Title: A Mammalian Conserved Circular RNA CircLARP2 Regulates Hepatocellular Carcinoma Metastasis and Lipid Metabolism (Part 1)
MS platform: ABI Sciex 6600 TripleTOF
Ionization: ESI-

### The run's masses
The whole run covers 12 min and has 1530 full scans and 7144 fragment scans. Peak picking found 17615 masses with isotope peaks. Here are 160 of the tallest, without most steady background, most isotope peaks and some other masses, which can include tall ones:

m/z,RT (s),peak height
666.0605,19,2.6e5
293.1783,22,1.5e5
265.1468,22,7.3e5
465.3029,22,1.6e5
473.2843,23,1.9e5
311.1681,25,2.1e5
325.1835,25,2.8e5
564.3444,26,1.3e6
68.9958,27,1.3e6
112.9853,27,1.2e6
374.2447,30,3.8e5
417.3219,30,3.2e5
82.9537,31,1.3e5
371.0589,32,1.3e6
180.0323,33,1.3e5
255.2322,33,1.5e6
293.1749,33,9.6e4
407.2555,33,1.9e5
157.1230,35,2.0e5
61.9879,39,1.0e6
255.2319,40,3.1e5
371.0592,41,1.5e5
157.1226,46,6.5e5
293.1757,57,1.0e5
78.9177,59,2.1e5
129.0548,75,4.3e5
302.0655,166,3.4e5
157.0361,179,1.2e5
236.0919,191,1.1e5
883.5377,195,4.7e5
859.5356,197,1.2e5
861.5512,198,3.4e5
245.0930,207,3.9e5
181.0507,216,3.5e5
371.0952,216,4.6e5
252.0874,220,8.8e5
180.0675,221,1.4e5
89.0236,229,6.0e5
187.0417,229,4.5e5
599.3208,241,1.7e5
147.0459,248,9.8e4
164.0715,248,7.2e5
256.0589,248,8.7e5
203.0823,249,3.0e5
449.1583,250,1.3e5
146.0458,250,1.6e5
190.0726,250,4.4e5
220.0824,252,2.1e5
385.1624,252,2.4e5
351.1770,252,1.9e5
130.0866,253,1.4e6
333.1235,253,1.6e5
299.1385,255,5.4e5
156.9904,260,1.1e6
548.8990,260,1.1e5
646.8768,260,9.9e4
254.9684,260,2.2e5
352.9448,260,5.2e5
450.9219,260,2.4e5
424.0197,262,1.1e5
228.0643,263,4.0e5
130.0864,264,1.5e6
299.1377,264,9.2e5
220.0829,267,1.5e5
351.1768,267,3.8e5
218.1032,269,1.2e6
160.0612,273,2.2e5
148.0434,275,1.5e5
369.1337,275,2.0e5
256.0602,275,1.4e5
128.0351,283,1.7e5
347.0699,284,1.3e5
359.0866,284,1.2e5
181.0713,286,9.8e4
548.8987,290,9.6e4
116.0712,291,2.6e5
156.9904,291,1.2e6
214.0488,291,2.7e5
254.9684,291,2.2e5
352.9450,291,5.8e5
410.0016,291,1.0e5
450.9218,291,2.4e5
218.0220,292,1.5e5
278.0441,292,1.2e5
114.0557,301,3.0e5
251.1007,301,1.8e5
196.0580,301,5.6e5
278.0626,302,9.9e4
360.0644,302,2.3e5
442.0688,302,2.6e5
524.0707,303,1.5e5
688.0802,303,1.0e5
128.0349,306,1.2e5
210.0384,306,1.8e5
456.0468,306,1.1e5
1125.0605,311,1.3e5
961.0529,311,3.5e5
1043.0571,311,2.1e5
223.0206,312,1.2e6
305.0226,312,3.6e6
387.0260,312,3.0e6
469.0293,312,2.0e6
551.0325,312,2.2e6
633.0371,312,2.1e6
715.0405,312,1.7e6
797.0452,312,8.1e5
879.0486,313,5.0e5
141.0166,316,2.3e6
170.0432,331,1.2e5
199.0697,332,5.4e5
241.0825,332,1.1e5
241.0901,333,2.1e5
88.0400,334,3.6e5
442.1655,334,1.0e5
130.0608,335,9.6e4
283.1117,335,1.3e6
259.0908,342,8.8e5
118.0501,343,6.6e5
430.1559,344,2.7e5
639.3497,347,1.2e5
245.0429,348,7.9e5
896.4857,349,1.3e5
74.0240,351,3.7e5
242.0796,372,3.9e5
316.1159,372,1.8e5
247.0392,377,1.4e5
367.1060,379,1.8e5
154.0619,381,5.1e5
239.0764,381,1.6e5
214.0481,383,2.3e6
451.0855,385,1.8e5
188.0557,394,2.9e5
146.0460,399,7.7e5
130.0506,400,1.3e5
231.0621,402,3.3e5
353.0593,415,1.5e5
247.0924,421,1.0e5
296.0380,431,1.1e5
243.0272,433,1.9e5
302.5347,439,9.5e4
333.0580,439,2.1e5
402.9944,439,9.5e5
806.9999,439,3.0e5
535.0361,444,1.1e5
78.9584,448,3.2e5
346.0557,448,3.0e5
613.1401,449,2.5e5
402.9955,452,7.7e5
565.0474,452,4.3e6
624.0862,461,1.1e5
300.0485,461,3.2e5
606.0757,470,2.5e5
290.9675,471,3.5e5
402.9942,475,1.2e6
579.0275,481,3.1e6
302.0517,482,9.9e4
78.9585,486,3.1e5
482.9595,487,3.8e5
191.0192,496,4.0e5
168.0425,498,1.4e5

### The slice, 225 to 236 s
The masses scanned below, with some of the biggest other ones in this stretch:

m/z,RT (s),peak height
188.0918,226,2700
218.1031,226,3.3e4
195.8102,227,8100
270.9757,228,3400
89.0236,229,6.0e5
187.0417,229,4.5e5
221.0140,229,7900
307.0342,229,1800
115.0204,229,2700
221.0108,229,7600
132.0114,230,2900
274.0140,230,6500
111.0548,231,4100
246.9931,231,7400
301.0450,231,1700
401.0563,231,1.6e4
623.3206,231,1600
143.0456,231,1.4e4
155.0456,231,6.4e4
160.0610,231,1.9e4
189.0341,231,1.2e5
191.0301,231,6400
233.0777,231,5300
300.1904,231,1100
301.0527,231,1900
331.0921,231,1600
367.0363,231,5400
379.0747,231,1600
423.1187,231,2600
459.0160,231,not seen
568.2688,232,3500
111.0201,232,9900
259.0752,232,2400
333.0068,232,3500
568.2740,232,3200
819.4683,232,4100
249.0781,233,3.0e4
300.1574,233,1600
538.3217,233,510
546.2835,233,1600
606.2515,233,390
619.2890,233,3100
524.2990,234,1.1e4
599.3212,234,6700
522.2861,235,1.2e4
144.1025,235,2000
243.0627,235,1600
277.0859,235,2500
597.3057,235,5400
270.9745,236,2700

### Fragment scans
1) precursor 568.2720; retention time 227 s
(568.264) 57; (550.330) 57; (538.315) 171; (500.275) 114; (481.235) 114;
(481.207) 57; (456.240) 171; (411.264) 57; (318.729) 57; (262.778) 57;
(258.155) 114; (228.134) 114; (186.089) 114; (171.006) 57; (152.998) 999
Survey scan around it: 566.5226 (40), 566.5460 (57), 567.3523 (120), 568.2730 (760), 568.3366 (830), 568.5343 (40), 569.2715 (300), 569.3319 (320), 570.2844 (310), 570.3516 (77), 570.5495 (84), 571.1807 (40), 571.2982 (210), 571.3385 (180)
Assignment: Tentatively the lipid LPS 22:6 (C28H44NO9P, [M-H]-). A better scan would help confirm this. The spectrum may be mixed.
Peak assignments:
171.006 = C3H8O6P-
186.089 = C5H17NO4P-
411.264 = C23H40O4P-
481.235 = C25H38O7P- (loss of C3H5NO2)
568.264 = precursor

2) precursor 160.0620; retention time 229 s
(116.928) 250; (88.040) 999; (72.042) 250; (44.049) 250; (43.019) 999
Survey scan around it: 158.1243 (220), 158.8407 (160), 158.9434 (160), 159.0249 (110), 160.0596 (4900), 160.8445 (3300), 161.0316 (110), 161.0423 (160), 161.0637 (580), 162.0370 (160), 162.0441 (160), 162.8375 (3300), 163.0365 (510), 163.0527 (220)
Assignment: Likely formula C6H11NO4 ([M-H]-, ion C6H10NO4-). Likely class: Carboxylic acids and derivatives.
Peak assignments:
43.019 = C2H3O-
44.049 = C2H6N-
88.040 = C3H6NO2- (loss of C3H4O2)
Ranked candidates for C6H11NO4 [M-H]-:
2-(2-hydroxypropanoylamino)propanoic acid, CC(O)C(=O)NC(C)C(=O)O, p=0.23
3-(2-carboxyethylamino)propanoic acid, O=C(O)CCNCCC(=O)O, p=0.04
other, p=0.73

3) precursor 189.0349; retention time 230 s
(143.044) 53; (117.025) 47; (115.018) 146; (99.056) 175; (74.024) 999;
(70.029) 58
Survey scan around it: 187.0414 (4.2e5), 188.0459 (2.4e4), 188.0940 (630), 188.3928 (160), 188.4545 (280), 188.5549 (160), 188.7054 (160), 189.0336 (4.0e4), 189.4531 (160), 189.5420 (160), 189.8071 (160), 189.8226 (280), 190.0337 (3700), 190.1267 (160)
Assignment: Formula candidates: C6H9N2O3S-, score 0.54. Top candidate: [M-H]- of C6H10N2O3S. Assuming C6H9N2O3S-: assigned product ions: 99.056 C4H7N2O-, 74.024 C2H4NO2-, 70.029 C3H4NO-.

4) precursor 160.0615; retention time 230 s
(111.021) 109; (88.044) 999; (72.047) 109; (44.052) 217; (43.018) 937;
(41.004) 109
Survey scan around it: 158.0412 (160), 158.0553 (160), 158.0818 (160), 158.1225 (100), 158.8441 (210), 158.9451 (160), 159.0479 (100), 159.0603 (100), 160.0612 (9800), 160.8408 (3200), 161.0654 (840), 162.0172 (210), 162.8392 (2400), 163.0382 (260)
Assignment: Likely formula C6H11NO4 ([M-H]-, ion C6H10NO4-). Some main peaks are unassigned, so the spectrum may be mixed.

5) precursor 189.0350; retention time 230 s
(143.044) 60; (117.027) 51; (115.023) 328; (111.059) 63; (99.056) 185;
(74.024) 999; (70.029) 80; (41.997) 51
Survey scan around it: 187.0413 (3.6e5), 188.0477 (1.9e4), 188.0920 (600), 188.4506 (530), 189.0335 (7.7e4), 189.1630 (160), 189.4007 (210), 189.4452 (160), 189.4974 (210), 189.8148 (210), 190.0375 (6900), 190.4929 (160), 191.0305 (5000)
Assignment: Formula candidates: C6H9N2O3S-, score 0.69. Top candidate: [M-H]- of C6H10N2O3S. Assuming C6H9N2O3S-: peaks explained: 115.023 C5H7OS-, 99.056 C4H7N2O-, 74.024 C2H4NO2-, 70.029 C3H4NO-.

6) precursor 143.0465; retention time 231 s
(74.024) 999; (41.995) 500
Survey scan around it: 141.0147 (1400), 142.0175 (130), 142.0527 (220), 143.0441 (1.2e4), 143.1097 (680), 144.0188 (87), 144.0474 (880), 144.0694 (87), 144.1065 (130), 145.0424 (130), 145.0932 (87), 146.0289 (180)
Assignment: Ion formula probably C5H7N2O3-. Possibly formed in the source.
Peak assignments:
74.024 = C2H4NO2- (loss of C3H3NO)

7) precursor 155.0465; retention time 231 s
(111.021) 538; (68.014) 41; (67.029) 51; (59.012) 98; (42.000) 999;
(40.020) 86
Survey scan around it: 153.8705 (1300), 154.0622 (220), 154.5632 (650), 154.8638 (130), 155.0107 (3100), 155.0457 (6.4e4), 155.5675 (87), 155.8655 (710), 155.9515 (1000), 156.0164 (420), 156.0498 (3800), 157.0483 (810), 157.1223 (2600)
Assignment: Ion formula probably C6H7N2O3-.
Peak assignments:
40.020 = C2H2N-
42.000 = CNO-
67.029 = C3H3N2- (loss of C3H4O3)
68.014 = C3H2NO- (loss of C3H5NO2)
111.021 = C4H3N2O2- (loss of C2H4O)

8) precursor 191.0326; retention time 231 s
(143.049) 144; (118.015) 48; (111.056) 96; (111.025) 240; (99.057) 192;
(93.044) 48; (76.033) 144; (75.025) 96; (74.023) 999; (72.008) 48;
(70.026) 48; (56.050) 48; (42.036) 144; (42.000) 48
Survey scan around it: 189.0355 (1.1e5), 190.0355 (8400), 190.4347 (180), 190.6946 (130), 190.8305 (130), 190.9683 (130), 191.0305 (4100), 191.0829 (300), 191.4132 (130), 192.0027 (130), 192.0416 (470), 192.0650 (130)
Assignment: Fragments with one fitting formula: 111.056 C5H7N2O-.

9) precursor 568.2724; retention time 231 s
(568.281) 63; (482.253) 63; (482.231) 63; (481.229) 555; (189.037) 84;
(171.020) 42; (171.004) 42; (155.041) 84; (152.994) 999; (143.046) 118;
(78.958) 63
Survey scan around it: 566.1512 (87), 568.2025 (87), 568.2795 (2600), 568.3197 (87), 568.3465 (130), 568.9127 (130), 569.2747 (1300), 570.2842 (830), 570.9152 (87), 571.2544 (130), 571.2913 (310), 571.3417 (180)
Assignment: Ion formula C28H43NO9P-; adduct and structure open. Some main peaks are unassigned, so the spectrum may be mixed.

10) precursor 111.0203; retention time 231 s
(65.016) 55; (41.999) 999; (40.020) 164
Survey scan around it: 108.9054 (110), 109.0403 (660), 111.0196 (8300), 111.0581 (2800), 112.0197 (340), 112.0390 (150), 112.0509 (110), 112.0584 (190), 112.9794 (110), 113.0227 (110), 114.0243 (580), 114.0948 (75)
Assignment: Elutes with scan 7, which has this ion among its fragments, so it may be a piece broken off in the ion source. Going by this scan only: Ion formula probably C4H3N2O2-.
Peak assignments:
40.020 = C2H2N- (loss of C2HNO2)
41.999 = CNO- (loss of C3H3NO)

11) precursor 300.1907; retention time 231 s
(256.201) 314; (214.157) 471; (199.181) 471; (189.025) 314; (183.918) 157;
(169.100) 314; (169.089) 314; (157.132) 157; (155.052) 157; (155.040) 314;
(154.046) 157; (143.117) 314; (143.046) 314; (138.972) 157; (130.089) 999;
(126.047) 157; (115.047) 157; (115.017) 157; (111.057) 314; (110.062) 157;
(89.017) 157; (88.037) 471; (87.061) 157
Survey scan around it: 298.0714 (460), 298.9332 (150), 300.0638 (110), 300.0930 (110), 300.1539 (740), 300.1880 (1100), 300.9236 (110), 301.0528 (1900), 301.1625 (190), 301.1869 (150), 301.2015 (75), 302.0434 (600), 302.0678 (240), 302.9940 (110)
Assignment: Losses from the precursor: CO2 to 256.201. Fragments with one fitting formula: 111.057 C5H7N2O-.

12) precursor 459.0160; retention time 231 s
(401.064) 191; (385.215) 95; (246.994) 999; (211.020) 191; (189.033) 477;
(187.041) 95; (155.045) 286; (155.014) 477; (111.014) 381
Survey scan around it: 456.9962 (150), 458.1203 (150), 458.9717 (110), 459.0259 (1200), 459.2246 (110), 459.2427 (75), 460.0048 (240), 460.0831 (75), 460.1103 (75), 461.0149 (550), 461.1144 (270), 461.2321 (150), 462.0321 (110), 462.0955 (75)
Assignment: Formula candidates: C16H15N2O10S2-, score 0.18.

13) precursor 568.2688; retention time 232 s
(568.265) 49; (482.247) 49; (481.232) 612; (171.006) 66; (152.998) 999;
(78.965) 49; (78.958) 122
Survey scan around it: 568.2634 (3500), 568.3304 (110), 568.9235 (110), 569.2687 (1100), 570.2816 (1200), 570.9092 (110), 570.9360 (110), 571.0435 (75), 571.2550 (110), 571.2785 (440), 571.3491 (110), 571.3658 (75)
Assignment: Tentatively the lipid LPS 22:6 (C28H44NO9P, [M-H]-).
Peak assignments:
78.958 = O3P-
171.006 = C3H8O6P-
568.265 = precursor

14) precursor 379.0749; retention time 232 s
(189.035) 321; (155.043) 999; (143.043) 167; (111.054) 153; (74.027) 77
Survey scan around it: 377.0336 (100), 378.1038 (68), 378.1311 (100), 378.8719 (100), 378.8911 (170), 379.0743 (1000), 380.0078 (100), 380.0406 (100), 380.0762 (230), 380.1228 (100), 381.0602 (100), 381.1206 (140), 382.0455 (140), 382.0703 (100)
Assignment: Ion formula C12H19N4O6S2-; adduct and structure open.
Peak assignments:
189.035 = C6H9N2O3S-

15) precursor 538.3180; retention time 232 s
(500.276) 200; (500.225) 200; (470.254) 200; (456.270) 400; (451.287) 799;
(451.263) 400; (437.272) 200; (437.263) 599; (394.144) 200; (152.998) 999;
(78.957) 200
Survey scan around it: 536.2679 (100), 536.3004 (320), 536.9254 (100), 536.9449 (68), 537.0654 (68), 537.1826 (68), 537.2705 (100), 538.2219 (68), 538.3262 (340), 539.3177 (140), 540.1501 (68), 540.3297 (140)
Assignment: Tentatively the lipid LPS 19:0 (C25H50NO9P, [M-H]-).

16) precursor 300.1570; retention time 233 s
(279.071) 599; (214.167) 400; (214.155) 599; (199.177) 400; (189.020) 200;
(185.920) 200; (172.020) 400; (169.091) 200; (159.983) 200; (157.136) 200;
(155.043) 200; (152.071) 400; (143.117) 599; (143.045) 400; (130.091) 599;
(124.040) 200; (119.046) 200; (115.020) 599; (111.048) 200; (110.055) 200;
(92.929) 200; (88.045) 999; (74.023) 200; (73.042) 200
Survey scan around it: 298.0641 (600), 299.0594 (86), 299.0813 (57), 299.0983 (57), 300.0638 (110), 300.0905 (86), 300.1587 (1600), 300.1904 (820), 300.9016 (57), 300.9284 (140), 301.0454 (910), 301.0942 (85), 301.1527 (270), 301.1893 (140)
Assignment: Ion formula probably C13H22N3O5-. A better scan would help confirm this. Some main peaks are unassigned, so the spectrum may be mixed.

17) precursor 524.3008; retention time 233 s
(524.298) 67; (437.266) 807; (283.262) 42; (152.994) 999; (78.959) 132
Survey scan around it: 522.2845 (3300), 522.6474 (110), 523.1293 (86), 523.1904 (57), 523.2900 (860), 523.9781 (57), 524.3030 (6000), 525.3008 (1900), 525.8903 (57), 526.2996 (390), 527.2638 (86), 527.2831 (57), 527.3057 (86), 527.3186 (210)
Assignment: [M-H]- of LPS 18:0, C24H48NO9P; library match, given at the level the spectrum supports. The spectrum gives chain length, not branching or attachment site. Belongs to lysophosphatidylserine.
Peak assignments:
78.959 = O3P-
283.262 = C18H35O2-
437.266 = C21H42O7P- (loss of C3H5NO2)
524.298 = precursor

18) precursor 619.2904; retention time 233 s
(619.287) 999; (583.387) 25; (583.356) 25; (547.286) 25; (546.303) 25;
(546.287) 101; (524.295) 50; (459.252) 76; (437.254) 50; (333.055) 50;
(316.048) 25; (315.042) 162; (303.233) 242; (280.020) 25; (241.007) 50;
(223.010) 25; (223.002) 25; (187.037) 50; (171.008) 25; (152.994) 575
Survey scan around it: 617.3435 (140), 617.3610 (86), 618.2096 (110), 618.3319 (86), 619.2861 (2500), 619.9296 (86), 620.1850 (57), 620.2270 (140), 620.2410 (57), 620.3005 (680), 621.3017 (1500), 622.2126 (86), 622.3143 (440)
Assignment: Ion formula C29H48O12P-; adduct and structure open.

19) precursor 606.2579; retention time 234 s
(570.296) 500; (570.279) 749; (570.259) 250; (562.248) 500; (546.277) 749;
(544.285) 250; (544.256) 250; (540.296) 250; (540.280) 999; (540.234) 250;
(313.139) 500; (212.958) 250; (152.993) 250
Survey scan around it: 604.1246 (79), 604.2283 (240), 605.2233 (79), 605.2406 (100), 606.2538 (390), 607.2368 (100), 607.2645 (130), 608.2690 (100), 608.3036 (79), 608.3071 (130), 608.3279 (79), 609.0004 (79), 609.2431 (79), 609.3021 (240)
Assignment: Ion formula probably C28H46ClNO9P-. Another ion of the same compound would help confirm this.

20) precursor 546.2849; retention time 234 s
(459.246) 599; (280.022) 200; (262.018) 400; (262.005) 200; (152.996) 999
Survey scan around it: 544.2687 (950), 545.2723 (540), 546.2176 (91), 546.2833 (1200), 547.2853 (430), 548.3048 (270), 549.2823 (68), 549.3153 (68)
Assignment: Appears at about the same time as scan 17, and together they fit one molecule, C24H48NO9P, as [M-H]- there and [M+Na-2H]- here. Going by this scan only: Formula candidates: C26H45NO9P-, score 0.52. Top candidate: [M-H]- of C26H46NO9P. Assuming C26H45NO9P-: fragment formulas: 280.022 C8H11NO8P-, 152.996 C3H6O5P-.

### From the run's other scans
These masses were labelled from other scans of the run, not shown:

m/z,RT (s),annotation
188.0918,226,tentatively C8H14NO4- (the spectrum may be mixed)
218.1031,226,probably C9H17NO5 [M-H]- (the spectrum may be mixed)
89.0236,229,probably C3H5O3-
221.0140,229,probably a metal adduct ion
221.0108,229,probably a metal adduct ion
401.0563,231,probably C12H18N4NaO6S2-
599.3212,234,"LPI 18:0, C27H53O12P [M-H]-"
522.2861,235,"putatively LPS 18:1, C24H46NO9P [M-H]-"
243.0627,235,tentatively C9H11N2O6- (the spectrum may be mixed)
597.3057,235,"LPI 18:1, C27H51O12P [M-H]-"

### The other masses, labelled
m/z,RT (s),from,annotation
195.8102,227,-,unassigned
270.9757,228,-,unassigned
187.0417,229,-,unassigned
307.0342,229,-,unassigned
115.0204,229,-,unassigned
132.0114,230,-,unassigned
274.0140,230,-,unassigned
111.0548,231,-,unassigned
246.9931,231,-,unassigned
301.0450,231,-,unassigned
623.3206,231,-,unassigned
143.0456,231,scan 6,tentatively C5H7N2O3-
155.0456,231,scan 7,tentatively C6H7N2O3-
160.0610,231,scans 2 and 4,probably C6H11NO4 [M-H]-
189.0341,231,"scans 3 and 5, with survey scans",probably an isotope peak of 187.0417
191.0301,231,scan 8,unassigned
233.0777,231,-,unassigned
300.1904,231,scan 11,unassigned
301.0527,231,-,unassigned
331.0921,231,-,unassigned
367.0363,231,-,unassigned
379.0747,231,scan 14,C12H19N4O6S2-
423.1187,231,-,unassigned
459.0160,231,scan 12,unassigned
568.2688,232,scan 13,"tentatively LPS 22:6, C28H44NO9P [M-H]-"
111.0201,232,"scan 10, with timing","C4H3N2O2-, probably an in-source fragment of the molecule that gives 155.0456 (tentatively C6H7N2O3-)"
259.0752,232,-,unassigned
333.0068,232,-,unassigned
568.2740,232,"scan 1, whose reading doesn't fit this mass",unassigned
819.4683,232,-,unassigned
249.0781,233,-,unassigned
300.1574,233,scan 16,tentatively C13H22N3O5- (the spectrum may be mixed)
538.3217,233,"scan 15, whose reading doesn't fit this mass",unassigned
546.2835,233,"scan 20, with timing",probably [M+Na-2H]- of the molecule that gives 524.2990 (putatively LPS 18:0)
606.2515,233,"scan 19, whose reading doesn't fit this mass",unassigned
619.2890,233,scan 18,probably C29H48O12P-
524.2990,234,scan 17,"putatively LPS 18:0, C24H48NO9P [M-H]-"
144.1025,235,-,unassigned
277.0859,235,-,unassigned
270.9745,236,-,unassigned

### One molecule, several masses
- At 234 s, 2 masses probably come from one molecule, putatively LPS 18:0 (C24H48NO9P): 524.2990 [M-H]- and 546.2835 [M+Na-2H]-.